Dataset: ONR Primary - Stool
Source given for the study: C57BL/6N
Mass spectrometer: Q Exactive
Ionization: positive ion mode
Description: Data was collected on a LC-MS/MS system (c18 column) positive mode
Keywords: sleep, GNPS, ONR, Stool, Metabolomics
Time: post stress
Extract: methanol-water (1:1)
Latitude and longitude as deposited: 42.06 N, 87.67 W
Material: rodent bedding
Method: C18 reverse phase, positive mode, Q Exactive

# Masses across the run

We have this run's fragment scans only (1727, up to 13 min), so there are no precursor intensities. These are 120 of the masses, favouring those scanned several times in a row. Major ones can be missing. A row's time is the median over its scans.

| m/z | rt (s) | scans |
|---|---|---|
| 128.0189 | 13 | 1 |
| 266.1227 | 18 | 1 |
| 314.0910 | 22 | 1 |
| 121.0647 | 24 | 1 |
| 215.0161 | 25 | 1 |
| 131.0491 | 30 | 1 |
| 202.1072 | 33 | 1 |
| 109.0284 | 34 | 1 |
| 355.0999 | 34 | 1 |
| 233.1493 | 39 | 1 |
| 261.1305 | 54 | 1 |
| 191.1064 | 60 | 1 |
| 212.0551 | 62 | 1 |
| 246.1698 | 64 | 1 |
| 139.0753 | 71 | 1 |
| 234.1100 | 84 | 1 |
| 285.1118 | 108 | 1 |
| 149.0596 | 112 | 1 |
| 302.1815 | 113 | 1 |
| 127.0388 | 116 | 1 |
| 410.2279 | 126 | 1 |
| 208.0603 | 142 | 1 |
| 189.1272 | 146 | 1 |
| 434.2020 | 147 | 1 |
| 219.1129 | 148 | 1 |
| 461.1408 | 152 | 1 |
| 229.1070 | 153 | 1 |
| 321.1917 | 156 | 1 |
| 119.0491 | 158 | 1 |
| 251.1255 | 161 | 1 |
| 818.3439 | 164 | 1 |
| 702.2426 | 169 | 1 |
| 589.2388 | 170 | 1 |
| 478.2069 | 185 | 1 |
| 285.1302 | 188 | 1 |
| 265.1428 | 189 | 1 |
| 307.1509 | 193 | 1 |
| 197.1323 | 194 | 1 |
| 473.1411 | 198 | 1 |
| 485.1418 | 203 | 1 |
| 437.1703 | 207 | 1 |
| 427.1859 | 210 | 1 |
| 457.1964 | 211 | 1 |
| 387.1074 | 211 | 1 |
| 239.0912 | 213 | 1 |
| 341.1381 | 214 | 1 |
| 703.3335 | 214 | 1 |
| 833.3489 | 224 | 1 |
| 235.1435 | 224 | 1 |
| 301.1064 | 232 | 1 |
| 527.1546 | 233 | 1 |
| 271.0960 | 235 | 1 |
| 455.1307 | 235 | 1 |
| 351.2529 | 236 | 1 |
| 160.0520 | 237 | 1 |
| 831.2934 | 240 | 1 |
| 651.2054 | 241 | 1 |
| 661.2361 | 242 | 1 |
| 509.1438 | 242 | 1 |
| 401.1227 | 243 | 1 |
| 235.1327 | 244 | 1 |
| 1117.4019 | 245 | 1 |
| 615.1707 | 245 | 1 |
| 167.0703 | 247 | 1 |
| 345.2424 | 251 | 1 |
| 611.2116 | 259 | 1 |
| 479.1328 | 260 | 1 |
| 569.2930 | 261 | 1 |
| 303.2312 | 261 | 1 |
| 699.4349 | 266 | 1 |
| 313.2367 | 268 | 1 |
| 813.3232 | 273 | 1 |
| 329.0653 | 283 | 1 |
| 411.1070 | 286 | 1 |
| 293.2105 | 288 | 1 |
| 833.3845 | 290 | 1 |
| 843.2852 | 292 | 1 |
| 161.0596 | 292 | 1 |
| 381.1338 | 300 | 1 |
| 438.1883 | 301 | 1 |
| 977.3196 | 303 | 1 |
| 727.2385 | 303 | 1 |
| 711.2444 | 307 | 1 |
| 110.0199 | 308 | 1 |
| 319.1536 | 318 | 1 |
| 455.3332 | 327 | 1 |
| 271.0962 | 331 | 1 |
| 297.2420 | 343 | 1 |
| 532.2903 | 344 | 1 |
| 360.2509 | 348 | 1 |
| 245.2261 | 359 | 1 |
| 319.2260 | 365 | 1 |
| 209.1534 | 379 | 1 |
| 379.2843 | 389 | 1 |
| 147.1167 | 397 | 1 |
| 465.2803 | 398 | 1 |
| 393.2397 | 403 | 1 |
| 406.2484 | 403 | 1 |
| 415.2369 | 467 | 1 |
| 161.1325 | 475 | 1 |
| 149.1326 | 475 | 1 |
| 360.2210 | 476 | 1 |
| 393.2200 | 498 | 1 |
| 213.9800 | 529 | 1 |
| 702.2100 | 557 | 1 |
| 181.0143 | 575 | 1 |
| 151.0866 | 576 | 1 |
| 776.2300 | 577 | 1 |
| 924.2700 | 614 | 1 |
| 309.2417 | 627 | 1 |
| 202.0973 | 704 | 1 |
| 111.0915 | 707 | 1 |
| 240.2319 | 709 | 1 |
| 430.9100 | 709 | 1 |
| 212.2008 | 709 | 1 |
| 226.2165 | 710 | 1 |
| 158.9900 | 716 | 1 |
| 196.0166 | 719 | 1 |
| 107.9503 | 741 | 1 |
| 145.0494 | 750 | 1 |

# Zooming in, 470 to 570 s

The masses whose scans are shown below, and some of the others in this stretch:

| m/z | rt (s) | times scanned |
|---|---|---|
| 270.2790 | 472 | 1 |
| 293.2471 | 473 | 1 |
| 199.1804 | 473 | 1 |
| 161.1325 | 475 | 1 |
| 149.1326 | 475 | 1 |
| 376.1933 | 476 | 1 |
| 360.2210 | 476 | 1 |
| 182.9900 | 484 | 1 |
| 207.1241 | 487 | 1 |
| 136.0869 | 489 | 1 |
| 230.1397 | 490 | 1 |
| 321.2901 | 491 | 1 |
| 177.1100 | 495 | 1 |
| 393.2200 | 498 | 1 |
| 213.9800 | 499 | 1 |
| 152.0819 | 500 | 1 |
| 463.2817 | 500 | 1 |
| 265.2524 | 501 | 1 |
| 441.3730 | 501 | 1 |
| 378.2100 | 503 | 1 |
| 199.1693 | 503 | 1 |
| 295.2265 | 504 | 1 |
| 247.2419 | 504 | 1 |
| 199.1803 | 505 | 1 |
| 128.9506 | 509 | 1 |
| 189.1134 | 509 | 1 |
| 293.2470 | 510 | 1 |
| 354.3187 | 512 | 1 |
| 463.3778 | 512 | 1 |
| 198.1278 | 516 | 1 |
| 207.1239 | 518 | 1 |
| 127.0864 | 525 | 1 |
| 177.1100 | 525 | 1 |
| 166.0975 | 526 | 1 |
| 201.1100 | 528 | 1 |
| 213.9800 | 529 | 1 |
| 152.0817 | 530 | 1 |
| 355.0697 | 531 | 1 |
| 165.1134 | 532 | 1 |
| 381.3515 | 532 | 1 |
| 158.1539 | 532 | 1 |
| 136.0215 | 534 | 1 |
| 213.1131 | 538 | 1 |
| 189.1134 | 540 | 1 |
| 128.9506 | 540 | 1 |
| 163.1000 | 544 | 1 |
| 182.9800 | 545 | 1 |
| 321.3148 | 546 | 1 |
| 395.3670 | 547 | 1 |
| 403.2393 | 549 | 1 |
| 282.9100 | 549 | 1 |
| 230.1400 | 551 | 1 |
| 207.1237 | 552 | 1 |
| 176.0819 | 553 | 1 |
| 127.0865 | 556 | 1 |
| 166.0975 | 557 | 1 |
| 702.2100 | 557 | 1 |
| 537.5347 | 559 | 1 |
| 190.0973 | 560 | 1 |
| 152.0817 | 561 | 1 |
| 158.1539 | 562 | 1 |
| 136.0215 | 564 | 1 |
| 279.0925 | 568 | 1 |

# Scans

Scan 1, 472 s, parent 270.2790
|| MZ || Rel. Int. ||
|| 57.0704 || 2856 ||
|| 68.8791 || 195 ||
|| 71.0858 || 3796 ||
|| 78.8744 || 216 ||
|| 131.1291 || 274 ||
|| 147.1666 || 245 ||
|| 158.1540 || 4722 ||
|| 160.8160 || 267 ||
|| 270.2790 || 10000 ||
Likely formula C17H35NO ([M+H]+, ion C17H36NO+). (p = 0.97).
Ranked candidates for C17H35NO [M+H]+: N,N-bis(2-ethylhexyl)formamide, CCCCC(CC)CN(C=O)CC(CC)CCCC: 0.28; N,N-dioctylformamide, CCCCCCCCN(C=O)CCCCCCCC: 0.06; N-octylnonanamide, CCCCCCCCNC(=O)CCCCCCCC: 0.04; not listed: 0.62
Annotated peaks: 270.2790: precursor; 158.1540: C9H20NO+; 71.0858: C5H11+; 57.0704: C4H9+

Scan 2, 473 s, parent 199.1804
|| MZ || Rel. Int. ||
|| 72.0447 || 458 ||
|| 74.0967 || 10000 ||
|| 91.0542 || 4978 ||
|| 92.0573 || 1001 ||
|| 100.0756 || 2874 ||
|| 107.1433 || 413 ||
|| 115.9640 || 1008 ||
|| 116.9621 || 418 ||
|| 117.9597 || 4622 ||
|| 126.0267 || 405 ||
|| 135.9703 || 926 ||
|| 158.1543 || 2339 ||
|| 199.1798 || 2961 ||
Likely formula C11H22N2O ([M+H]+, ion C11H23N2O+). (p = 0.95). Likely class: Organic carbonic acids and derivatives.
Ranked candidates for C11H22N2O [M+H]+: 3-cyclohexyl-1,1-diethylurea, CCN(CC)C(=O)NC1CCCCC1: 0.38; not listed: 0.62
Annotated peaks: 199.1798: precursor; 158.1543: C9H20NO+ loss of C2H3N; 100.0756: C5H10NO+ loss of C6H13N; 91.0542: C7H7+; 74.0967: C4H12N+; 72.0447: C3H6NO+

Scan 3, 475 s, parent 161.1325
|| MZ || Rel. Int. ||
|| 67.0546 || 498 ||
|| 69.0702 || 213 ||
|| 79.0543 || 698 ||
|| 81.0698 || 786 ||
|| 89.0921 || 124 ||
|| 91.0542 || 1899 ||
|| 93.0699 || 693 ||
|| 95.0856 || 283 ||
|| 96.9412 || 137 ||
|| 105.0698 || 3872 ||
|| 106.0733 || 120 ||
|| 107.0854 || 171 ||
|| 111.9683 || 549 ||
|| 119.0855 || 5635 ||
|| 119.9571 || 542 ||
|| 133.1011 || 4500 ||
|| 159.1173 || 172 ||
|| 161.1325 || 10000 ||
The ion is C12H17+. (p = 0.99).
Annotated peaks: 161.1325: precursor; 133.1011: C10H13+ loss of C2H4; 119.0855: C9H11+ loss of C3H6; 105.0698: C8H9+ loss of C4H8; 95.0856: C7H11+ loss of C5H6; 93.0699: C7H9+ loss of C5H8; 91.0542: C7H7+ loss of C5H10; 81.0698: C6H9+ loss of C6H8; 79.0543: C6H7+ loss of C6H10; 67.0546: C5H7+ loss of C7H10

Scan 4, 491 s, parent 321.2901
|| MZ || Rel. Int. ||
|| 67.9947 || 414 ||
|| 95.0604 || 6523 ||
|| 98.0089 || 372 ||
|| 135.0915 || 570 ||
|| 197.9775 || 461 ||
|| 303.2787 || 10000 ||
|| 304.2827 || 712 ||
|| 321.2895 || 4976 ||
Likely formula C20H36N2O ([M+H]+, ion C20H37N2O+). (p = 0.95).
Annotated peaks: 321.2895: precursor; 303.2787: C20H35N2+ loss of H2O; 135.0915: C8H11N2+; 95.0604: C5H7N2+

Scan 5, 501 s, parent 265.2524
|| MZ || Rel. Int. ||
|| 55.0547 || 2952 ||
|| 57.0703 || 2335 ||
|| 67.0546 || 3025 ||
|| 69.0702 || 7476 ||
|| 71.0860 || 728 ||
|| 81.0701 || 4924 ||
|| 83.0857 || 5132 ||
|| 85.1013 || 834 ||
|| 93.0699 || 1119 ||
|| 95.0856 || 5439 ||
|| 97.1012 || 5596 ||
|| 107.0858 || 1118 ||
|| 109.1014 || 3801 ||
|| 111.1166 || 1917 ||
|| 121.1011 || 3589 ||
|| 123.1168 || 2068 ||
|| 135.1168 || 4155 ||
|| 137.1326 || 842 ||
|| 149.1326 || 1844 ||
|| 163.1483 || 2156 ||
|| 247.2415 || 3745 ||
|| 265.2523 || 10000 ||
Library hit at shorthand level: FA 18:1 | C18H34O2 | [M+H-H2O]+. Belongs to fatty acid.
Annotated peaks: 265.2523: precursor; 247.2415: C18H31+ loss of H2O; 163.1483: C12H19+; 149.1326: C11H17+; 137.1326: C10H17+; 135.1168: C10H15+; 123.1168: C9H15+; 121.1011: C9H13+; 111.1166: C8H15+; 109.1014: C8H13+; 107.0858: C8H11+; 97.1012: C7H13+; 95.0856: C7H11+; 93.0699: C7H9+; 85.1013: C6H13+; 83.0857: C6H11+; 81.0701: C6H9+; 71.0860: C5H11+; 69.0702: C5H9+; 67.0546: C5H7+; 57.0703: C4H9+; 55.0547: C4H7+

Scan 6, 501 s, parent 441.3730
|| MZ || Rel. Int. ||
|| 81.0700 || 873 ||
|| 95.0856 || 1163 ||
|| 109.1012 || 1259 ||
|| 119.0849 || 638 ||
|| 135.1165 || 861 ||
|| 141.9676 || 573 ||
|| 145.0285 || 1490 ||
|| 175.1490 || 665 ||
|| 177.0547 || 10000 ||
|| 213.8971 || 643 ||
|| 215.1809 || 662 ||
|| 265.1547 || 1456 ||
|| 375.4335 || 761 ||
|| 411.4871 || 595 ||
Ion formula probably C30H49O2+. This spectrum alone may not be enough to confirm it. Much of the strong signal is not assigned to this ion.

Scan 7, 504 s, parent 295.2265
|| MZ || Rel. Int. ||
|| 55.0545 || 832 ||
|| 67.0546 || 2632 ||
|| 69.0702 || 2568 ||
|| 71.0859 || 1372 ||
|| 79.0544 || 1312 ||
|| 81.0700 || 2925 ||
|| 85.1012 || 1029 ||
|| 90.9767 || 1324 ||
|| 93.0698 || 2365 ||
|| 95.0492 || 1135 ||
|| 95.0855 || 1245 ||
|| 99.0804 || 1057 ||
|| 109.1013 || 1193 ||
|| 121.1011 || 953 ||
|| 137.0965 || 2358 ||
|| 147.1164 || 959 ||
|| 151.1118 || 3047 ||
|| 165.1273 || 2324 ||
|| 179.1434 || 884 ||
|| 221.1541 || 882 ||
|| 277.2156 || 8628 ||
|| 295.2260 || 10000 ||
Likely formula C18H30O3 ([M+H]+, ion C18H31O3+). (p = 0.93). Likely class: Fatty Acyls.
Annotated peaks: 295.2260: precursor; 277.2156: C18H29O2+ loss of H2O; 221.1541: C14H21O2+ loss of C4H10O; 179.1434: C12H19O+; 165.1273: C11H17O+; 151.1118: C10H15O+; 147.1164: C11H15+; 137.0965: C9H13O+; 121.1011: C9H13+; 109.1013: C8H13+; 99.0804: C6H11O+; 95.0855: C7H11+; 95.0492: C6H7O+; 93.0698: C7H9+; 85.1012: C6H13+; 81.0700: C6H9+; 79.0544: C6H7+; 71.0859: C5H11+; 69.0702: C5H9+; 67.0546: C5H7+; 55.0545: C4H7+

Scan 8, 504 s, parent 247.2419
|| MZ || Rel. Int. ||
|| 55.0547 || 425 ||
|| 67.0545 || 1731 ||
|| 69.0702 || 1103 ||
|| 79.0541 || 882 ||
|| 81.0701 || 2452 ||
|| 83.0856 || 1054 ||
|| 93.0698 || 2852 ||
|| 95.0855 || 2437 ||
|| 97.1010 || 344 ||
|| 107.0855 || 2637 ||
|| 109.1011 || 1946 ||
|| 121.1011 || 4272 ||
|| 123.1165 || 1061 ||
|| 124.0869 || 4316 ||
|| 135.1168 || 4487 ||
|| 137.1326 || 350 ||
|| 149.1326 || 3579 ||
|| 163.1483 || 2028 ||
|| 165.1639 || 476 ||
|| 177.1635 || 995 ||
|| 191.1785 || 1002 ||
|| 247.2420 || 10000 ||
Elutes with scan 5, and together they fit one molecule, C18H34O2, as [M+H-H2O]+ there and [M+H-2H2O]+ here. That would make the ion C18H31+.
Annotated peaks: 247.2420: precursor; 191.1785: C14H23+ loss of C4H8; 177.1635: C13H21+ loss of C5H10; 165.1639: C12H21+ loss of C6H10; 163.1483: C12H19+ loss of C6H12; 149.1326: C11H17+ loss of C7H14; 137.1326: C10H17+; 135.1168: C10H15+; 123.1165: C9H15+; 121.1011: C9H13+; 109.1011: C8H13+; 107.0855: C8H11+; 97.1010: C7H13+; 95.0855: C7H11+; 93.0698: C7H9+; 83.0856: C6H11+; 81.0701: C6H9+; 79.0541: C6H7+; 69.0702: C5H9+; 67.0545: C5H7+; 55.0547: C4H7+

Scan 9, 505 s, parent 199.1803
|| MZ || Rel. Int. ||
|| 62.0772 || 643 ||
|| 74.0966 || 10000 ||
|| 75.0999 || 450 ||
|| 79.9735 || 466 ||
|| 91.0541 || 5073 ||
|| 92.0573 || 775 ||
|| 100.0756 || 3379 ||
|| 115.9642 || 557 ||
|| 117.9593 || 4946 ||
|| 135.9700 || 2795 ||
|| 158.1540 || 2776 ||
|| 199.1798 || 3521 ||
Likely formula C11H22N2O ([M+H]+, ion C11H23N2O+). (p = 0.95). Likely class: Organic carbonic acids and derivatives.
Ranked candidates for C11H22N2O [M+H]+: 3-cyclohexyl-1,1-diethylurea, CCN(CC)C(=O)NC1CCCCC1: 0.38; not listed: 0.62
Annotated peaks: 199.1798: precursor; 158.1540: C9H20NO+ loss of C2H3N; 100.0756: C5H10NO+ loss of C6H13N; 91.0541: C7H7+; 74.0966: C4H12N+

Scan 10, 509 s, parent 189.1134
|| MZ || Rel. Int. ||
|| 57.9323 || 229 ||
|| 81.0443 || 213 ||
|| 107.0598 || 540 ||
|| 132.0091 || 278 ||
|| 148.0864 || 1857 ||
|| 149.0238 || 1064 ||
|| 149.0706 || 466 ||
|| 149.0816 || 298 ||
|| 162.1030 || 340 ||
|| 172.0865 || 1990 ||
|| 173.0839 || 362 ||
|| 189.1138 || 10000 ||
The ion is C10H13N4+. (p = 0.99).
Annotated peaks: 189.1138: precursor; 172.0865: C10H10N3+ loss of NH3; 162.1030: C9H12N3+ loss of HCN; 149.0816: C7H9N4+ loss of C3H4; 148.0864: C8H10N3+ loss of C2H3N; 107.0598: C6H7N2+ loss of C4H6N2; 81.0443: C4H5N2+

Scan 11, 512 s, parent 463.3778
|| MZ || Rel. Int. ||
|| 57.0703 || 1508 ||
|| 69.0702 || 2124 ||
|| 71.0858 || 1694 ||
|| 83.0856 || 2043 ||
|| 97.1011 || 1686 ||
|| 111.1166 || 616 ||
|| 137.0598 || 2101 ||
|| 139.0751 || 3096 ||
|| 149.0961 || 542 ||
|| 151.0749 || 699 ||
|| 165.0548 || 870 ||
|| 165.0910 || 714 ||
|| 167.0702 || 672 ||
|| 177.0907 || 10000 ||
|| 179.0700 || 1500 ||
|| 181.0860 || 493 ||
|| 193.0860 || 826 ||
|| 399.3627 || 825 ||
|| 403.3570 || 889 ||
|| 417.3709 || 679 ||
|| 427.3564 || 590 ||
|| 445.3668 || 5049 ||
The ion is C29H51O4+. (p = 0.99).
Annotated peaks: 445.3668: C29H49O3+ loss of H2O; 427.3564: C29H47O2+ loss of 2 H2O; 403.3570: C27H47O2+ loss of C2H4O2; 399.3627: C28H47O+ loss of CH2O2 + H2O; 193.0860: C11H13O3+; 181.0860: C10H13O3+; 179.0700: C10H11O3+; 177.0907: C11H13O2+; 167.0702: C9H11O3+; 165.0910: C10H13O2+; 165.0548: C9H9O3+; 151.0749: C9H11O2+; 149.0961: C10H13O+; 139.0751: C8H11O2+; 137.0598: C8H9O2+; 111.1166: C8H15+; 97.1011: C7H13+; 83.0856: C6H11+; 71.0858: C5H11+; 69.0702: C5H9+; 57.0703: C4H9+

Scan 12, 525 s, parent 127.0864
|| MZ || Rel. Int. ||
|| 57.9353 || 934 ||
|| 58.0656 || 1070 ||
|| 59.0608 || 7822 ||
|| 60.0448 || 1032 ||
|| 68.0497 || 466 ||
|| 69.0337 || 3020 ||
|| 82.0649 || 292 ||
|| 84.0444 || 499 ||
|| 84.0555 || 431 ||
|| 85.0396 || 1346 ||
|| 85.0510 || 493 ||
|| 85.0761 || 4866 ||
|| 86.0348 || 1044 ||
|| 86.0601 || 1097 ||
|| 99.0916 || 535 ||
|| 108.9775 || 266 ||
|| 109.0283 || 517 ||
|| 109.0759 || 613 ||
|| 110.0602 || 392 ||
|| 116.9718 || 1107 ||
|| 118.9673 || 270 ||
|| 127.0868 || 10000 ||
The ion is C6H11N2O+. (p = 1.00).
Annotated peaks: 127.0868: precursor; 110.0602: C6H8NO+ loss of NH3; 109.0759: C6H9N2+ loss of H2O; 99.0916: C5H11N2+ loss of CO; 86.0601: C4H8NO+ loss of C2H3N; 85.0761: C4H9N2+ loss of C2H2O; 85.0396: C3H5N2O+ loss of C3H6; 84.0444: C4H6NO+ loss of C2H5N; 69.0337: C4H5O+ loss of C2H6N2; 68.0497: C4H6N+ loss of C2H5NO; 60.0448: C2H6NO+ loss of C4H5N; 59.0608: C2H7N2+ loss of C4H4O; 58.0656: C3H8N+ loss of C3H3NO

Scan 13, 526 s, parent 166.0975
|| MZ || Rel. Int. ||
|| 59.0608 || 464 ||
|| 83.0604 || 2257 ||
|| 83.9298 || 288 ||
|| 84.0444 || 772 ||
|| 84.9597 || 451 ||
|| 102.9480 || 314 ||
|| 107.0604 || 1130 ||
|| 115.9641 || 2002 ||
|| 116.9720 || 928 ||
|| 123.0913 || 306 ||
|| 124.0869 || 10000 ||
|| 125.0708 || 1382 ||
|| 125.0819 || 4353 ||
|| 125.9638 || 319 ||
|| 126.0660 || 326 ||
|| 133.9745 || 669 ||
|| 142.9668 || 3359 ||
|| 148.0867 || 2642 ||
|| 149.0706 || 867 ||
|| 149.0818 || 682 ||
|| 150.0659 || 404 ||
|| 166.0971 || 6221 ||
Likely formula C8H11N3O ([M+H]+, ion C8H12N3O+). (p = 0.97).
Annotated peaks: 166.0971: precursor; 150.0659: C7H8N3O+ loss of CH4; 149.0706: C8H9N2O+ loss of NH3; 148.0867: C8H10N3+ loss of H2O; 125.0708: C6H9N2O+ loss of C2H3N; 124.0869: C6H10N3+ loss of C2H2O; 107.0604: C6H7N2+ loss of C2H5NO; 84.0444: C4H6NO+ loss of C4H6N2; 83.0604: C4H7N2+ loss of C4H5NO; 59.0608: C2H7N2+

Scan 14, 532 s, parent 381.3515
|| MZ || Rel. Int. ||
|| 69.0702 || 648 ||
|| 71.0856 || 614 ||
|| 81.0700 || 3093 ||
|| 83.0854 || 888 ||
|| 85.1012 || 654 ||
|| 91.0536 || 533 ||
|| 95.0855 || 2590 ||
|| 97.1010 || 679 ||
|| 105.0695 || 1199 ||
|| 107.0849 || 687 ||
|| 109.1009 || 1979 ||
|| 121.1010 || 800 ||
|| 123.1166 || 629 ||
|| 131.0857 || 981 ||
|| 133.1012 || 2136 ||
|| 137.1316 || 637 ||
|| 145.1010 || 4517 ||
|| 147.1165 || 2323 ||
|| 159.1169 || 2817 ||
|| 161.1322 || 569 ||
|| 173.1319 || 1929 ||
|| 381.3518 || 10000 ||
Likely formula C28H48O2 ([M+H-2H2O]+, ion C28H45+). (p = 0.81). Likely class: Steroids and steroid derivatives.
Ranked candidates for C28H48O2 [M+H-2H2O]+: CC(C)C(C)CCC(C)C1CCC2C3C(O)C=C4CC(O)CCC4(C)C3CCC12C: 0.10; not listed: 0.90
Annotated peaks: 381.3518: precursor; 173.1319: C13H17+; 161.1322: C12H17+; 159.1169: C12H15+; 147.1165: C11H15+; 145.1010: C11H13+; 137.1316: C10H17+; 133.1012: C10H13+; 131.0857: C10H11+; 123.1166: C9H15+; 121.1010: C9H13+; 109.1009: C8H13+; 107.0849: C8H11+; 105.0695: C8H9+; 97.1010: C7H13+; 95.0855: C7H11+; 91.0536: C7H7+; 85.1012: C6H13+; 83.0854: C6H11+; 81.0700: C6H9+; 71.0856: C5H11+; 69.0702: C5H9+

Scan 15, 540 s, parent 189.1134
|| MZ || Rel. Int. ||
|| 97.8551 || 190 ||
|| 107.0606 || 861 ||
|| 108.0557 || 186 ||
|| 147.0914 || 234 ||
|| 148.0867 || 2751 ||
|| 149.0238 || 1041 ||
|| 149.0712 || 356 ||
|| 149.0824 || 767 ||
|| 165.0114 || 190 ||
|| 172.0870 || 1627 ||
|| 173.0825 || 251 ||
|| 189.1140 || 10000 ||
The ion is C10H13N4+. (p = 0.99).
Annotated peaks: 189.1140: precursor; 173.0825: C9H9N4+ loss of CH4; 172.0870: C10H10N3+ loss of NH3; 149.0824: C7H9N4+ loss of C3H4; 148.0867: C8H10N3+ loss of C2H3N; 147.0914: C9H11N2+ loss of CH2N2; 108.0557: C5H6N3+ loss of C5H7N; 107.0606: C6H7N2+ loss of C4H6N2

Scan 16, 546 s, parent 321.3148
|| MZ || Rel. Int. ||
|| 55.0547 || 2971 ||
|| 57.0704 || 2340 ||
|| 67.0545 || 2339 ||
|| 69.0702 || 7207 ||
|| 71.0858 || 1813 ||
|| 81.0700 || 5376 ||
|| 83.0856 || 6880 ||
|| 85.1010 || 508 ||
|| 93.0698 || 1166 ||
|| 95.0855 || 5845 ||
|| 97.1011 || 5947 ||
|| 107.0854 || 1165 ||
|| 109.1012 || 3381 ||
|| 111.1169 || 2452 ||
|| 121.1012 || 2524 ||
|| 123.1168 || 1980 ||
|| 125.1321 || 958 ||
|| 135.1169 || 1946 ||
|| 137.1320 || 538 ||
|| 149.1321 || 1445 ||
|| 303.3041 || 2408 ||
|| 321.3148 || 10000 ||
The ion is C22H41O+. (p = 1.00). Likely class: Fatty Acyls.
Annotated peaks: 321.3148: precursor; 303.3041: C22H39+ loss of H2O; 149.1321: C11H17+; 137.1320: C10H17+; 135.1169: C10H15+; 125.1321: C9H17+; 123.1168: C9H15+; 121.1012: C9H13+; 111.1169: C8H15+; 109.1012: C8H13+; 107.0854: C8H11+; 97.1011: C7H13+; 95.0855: C7H11+; 93.0698: C7H9+; 85.1010: C6H13+; 83.0856: C6H11+; 81.0700: C6H9+; 71.0858: C5H11+; 69.0702: C5H9+; 67.0545: C5H7+; 57.0704: C4H9+; 55.0547: C4H7+

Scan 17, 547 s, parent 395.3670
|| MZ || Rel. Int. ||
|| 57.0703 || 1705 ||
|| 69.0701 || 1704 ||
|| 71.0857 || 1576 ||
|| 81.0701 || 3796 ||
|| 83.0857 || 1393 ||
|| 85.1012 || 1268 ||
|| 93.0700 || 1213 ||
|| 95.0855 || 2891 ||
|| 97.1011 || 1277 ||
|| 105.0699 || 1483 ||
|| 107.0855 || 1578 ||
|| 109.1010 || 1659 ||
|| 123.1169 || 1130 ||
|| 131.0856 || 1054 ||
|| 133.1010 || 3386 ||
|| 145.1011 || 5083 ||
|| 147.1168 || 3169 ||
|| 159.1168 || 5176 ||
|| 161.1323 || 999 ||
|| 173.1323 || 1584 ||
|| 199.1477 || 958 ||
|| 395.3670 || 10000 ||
The ion is C29H47+. (p = 0.99). Likely class: Steroids and steroid derivatives.
Annotated peaks: 395.3670: precursor; 199.1477: C15H19+; 173.1323: C13H17+; 161.1323: C12H17+; 159.1168: C12H15+; 147.1168: C11H15+; 145.1011: C11H13+; 133.1010: C10H13+; 131.0856: C10H11+; 123.1169: C9H15+; 109.1010: C8H13+; 107.0855: C8H11+; 105.0699: C8H9+; 97.1011: C7H13+; 95.0855: C7H11+; 93.0700: C7H9+; 85.1012: C6H13+; 83.0857: C6H11+; 81.0701: C6H9+; 71.0857: C5H11+; 69.0701: C5H9+; 57.0703: C4H9+

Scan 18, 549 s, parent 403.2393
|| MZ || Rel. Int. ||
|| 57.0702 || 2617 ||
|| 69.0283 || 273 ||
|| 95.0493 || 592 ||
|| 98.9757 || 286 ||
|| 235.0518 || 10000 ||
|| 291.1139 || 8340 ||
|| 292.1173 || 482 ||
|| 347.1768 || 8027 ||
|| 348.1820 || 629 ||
Likely formula C24H35O3P ([M+H]+, ion C24H36O3P+). (p = 0.97). Likely class: Benzene and substituted derivatives.
Ranked candidates for C24H35O3P [M+H]+: CC(C)(C)c1ccc(OP(O)Oc2ccc(C(C)(C)C)cc2C(C)(C)C)cc1: 0.12; CC(C)(C)c1ccc(OP(O)Oc2ccccc2C(C)(C)C)c(C(C)(C)C)c1: 0.09; CCCCOP(Oc1ccc(C(C)(C)C)cc1)Oc1ccc(C(C)(C)C)cc1 (in silico): 0.04; not listed: 0.75
Annotated peaks: 347.1768: C20H28O3P+ loss of C4H8; 291.1139: C16H20O3P+; 235.0518: C12H12O3P+; 57.0702: C4H9+

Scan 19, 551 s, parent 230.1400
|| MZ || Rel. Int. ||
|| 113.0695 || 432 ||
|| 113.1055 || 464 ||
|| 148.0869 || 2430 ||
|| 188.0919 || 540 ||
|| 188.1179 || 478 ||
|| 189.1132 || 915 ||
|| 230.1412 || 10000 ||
The ion is C12H16N5+. (p = 1.00).
Annotated peaks: 230.1412: precursor; 189.1132: C10H13N4+ loss of C2H3N; 188.1179: C11H14N3+ loss of CH2N2; 148.0869: C8H10N3+ loss of C4H6N2

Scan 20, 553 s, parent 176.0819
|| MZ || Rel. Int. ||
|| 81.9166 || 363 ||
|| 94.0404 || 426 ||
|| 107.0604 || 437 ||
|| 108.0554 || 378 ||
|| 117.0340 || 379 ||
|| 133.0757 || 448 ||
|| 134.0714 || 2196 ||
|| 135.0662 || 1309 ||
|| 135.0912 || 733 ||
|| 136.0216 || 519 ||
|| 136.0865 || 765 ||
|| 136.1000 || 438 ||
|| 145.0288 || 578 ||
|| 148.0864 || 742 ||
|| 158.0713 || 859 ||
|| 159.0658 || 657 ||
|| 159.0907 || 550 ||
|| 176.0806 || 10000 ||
The ion is C9H10N3O+. (p = 0.93).
Annotated peaks: 176.0806: precursor; 158.0713: C9H8N3+ loss of H2O; 148.0864: C8H10N3+ loss of CO; 134.0714: C7H8N3+ loss of C2H2O; 133.0757: C8H9N2+ loss of HNCO; 117.0340: C8H5O+ loss of CH5N3; 108.0554: C5H6N3+ loss of C4H4O; 107.0604: C6H7N2+ loss of C3H3NO; 94.0404: C4H4N3+ loss of C5H6O

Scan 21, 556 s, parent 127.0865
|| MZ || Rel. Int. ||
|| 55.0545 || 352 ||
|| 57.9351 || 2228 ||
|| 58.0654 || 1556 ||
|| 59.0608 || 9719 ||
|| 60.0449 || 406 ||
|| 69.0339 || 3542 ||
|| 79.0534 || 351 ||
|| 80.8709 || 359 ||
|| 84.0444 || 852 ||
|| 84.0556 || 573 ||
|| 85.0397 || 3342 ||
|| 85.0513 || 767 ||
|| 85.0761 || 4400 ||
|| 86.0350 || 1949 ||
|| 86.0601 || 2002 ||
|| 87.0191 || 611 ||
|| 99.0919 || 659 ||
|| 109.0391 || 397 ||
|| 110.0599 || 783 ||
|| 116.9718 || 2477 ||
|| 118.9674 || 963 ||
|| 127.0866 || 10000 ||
Likely formula C6H10N2O ([M+H]+, ion C6H11N2O+). (p = 0.92).
Ranked candidates for C6H10N2O [M+H]+: 2,4-dimethyl-4,5-dihydro-1H-pyrimidin-6-one, CC1=NC(C)CC(=O)N1: 0.38; not listed: 0.62
Annotated peaks: 127.0866: precursor; 110.0599: C6H8NO+ loss of NH3; 99.0919: C5H11N2+ loss of CO; 86.0601: C4H8NO+ loss of C2H3N; 85.0761: C4H9N2+ loss of C2H2O; 85.0397: C3H5N2O+ loss of C3H6; 84.0444: C4H6NO+ loss of C2H5N; 69.0339: C4H5O+ loss of C2H6N2; 60.0449: C2H6NO+ loss of C4H5N; 59.0608: C2H7N2+ loss of C4H4O; 58.0654: C3H8N+ loss of C3H3NO

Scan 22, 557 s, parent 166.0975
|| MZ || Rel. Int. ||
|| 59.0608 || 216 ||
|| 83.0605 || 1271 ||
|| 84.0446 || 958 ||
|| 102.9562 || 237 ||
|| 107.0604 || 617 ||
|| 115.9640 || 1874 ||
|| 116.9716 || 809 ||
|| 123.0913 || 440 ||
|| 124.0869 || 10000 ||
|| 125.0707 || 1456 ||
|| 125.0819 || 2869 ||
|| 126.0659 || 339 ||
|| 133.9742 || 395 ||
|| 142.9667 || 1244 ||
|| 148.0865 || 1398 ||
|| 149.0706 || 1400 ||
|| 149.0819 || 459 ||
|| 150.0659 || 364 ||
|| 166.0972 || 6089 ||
Likely formula C8H11N3O ([M+H]+, ion C8H12N3O+). (p = 0.75).
Ranked candidates for C8H11N3O [M+H]+: 1-(4,6-dimethyl-1,3,5-triazin-2-yl)propan-2-one, CC(=O)Cc1nc(C)nc(C)n1: 0.09; N-(4,6-dimethylpyrimidin-2-yl)acetamide, CC(=O)Nc1nc(C)cc(C)n1: 0.05; not listed: 0.86
Annotated peaks: 166.0972: precursor; 149.0706: C8H9N2O+ loss of NH3; 148.0865: C8H10N3+ loss of H2O; 125.0707: C6H9N2O+ loss of C2H3N; 124.0869: C6H10N3+ loss of C2H2O; 123.0913: C7H11N2+ loss of HNCO; 107.0604: C6H7N2+ loss of C2H5NO; 84.0446: C4H6NO+ loss of C4H6N2; 83.0605: C4H7N2+ loss of C4H5NO

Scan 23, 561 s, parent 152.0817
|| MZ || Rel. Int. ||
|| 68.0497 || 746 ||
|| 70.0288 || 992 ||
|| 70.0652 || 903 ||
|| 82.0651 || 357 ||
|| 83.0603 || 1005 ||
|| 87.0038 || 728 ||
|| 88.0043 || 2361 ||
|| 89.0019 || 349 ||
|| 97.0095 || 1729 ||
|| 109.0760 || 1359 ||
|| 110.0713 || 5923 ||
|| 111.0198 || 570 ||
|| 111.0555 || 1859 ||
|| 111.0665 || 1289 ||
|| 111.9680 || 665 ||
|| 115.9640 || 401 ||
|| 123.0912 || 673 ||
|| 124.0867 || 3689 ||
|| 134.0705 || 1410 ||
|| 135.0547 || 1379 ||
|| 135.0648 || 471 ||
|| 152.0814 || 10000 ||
The ion is C7H10N3O+. (p = 1.00).
Annotated peaks: 152.0814: precursor; 135.0547: C7H7N2O+ loss of NH3; 134.0705: C7H8N3+ loss of H2O; 124.0867: C6H10N3+ loss of CO; 111.0555: C5H7N2O+ loss of C2H3N; 110.0713: C5H8N3+ loss of C2H2O; 109.0760: C6H9N2+ loss of HNCO; 83.0603: C4H7N2+ loss of C3H3NO; 82.0651: C5H8N+ loss of C2H2N2O; 70.0652: C4H8N+ loss of C3H2N2O; 70.0288: C3H4NO+ loss of C4H6N2; 68.0497: C4H6N+ loss of C3H4N2O

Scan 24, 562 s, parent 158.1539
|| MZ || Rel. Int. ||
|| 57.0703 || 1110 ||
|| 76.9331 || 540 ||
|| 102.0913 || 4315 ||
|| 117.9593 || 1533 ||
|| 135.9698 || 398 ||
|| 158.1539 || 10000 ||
Likely formula C9H19NO ([M+H]+, ion C9H20NO+). (p = 0.90).
Ranked candidates for C9H19NO [M+H]+: N,N-dibutylformamide, CCCCN(C=O)CCCC: 0.40; N-tert-butyl-2,2-dimethylpropanamide, CC(C)(C)NC(=O)C(C)(C)C: 0.06; not listed: 0.54
Annotated peaks: 158.1539: precursor; 102.0913: C5H12NO+ loss of C4H8; 57.0703: C4H9+

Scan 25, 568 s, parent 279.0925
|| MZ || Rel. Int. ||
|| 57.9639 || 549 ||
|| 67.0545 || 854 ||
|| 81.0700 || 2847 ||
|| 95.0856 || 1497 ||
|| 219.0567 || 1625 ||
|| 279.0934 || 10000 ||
By mass alone: 67.0545 C5H7+. No formula scored well. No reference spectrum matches.

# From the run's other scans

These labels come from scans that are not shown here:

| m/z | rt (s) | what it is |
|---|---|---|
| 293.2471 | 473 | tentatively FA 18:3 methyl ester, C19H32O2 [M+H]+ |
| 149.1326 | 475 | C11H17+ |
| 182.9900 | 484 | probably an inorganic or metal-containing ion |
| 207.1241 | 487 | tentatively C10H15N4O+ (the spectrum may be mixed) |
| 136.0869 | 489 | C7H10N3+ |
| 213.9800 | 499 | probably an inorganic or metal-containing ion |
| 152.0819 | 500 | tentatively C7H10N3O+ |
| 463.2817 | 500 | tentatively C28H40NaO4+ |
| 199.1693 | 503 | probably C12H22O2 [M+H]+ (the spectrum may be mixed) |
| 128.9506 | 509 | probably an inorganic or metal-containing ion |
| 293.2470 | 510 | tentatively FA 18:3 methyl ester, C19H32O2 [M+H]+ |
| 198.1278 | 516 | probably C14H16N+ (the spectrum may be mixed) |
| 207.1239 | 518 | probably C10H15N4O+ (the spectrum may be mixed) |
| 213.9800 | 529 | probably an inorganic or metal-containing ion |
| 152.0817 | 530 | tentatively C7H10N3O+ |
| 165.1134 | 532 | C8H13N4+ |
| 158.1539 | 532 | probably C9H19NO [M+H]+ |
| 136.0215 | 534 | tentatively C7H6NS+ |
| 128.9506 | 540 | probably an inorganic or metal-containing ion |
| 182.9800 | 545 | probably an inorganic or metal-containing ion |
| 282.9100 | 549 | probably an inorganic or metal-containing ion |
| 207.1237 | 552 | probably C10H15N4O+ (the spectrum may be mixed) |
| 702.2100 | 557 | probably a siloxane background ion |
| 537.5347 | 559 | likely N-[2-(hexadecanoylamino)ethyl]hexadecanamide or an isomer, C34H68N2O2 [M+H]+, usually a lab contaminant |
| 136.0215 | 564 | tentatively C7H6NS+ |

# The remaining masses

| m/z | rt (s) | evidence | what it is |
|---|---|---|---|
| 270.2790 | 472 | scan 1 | probably C17H35NO [M+H]+ |
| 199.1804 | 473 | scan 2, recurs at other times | probably C11H22N2O [M+H]+ (perhaps background, or a peak's tail) |
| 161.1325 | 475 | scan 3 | C12H17+ |
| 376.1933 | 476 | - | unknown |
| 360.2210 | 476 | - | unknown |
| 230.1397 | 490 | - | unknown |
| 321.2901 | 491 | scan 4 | probably C20H36N2O [M+H]+ |
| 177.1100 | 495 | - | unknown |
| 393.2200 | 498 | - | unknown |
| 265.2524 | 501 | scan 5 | putatively FA 18:1, C18H34O2 [M+H-H2O]+ |
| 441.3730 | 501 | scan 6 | tentatively C30H49O2+ (the spectrum may be mixed) |
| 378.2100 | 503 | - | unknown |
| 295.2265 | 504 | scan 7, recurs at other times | probably C18H30O3 [M+H]+ (perhaps background, or a peak's tail) |
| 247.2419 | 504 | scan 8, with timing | probably [M+H-2H2O]+ of the molecule that gives 265.2524 (putatively FA 18:1) |
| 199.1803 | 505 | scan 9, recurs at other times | probably C11H22N2O [M+H]+ (perhaps background, or a peak's tail) |
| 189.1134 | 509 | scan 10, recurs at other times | C10H13N4+ (perhaps background, or a peak's tail) |
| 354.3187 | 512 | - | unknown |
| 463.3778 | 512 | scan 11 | C29H51O4+ |
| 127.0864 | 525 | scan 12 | C6H11N2O+ |
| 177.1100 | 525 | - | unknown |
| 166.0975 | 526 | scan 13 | probably C8H11N3O [M+H]+ |
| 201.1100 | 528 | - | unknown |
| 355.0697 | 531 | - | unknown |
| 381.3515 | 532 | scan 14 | probably C28H48O2 [M+H-2H2O]+ |
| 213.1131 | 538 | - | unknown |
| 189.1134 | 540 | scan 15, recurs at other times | C10H13N4+ (perhaps background, or a peak's tail) |
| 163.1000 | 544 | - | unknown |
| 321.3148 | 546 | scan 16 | C22H41O+ |
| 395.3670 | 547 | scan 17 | C29H47+ |
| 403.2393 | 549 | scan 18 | probably C24H35O3P [M+H]+ |
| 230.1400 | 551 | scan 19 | C12H16N5+ |
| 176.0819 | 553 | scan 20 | C9H10N3O+ |
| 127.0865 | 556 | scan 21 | probably C6H10N2O [M+H]+ |
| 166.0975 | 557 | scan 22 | probably C8H11N3O [M+H]+ |
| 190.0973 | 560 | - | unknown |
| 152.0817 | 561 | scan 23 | C7H10N3O+ |
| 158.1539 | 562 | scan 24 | probably C9H19NO [M+H]+ |
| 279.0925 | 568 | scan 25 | unknown |

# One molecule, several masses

- At 501 s, 2 masses probably come from one molecule, putatively FA 18:1 (C18H34O2): 265.2524 [M+H-H2O]+ and 247.2419 [M+H-2H2O]+.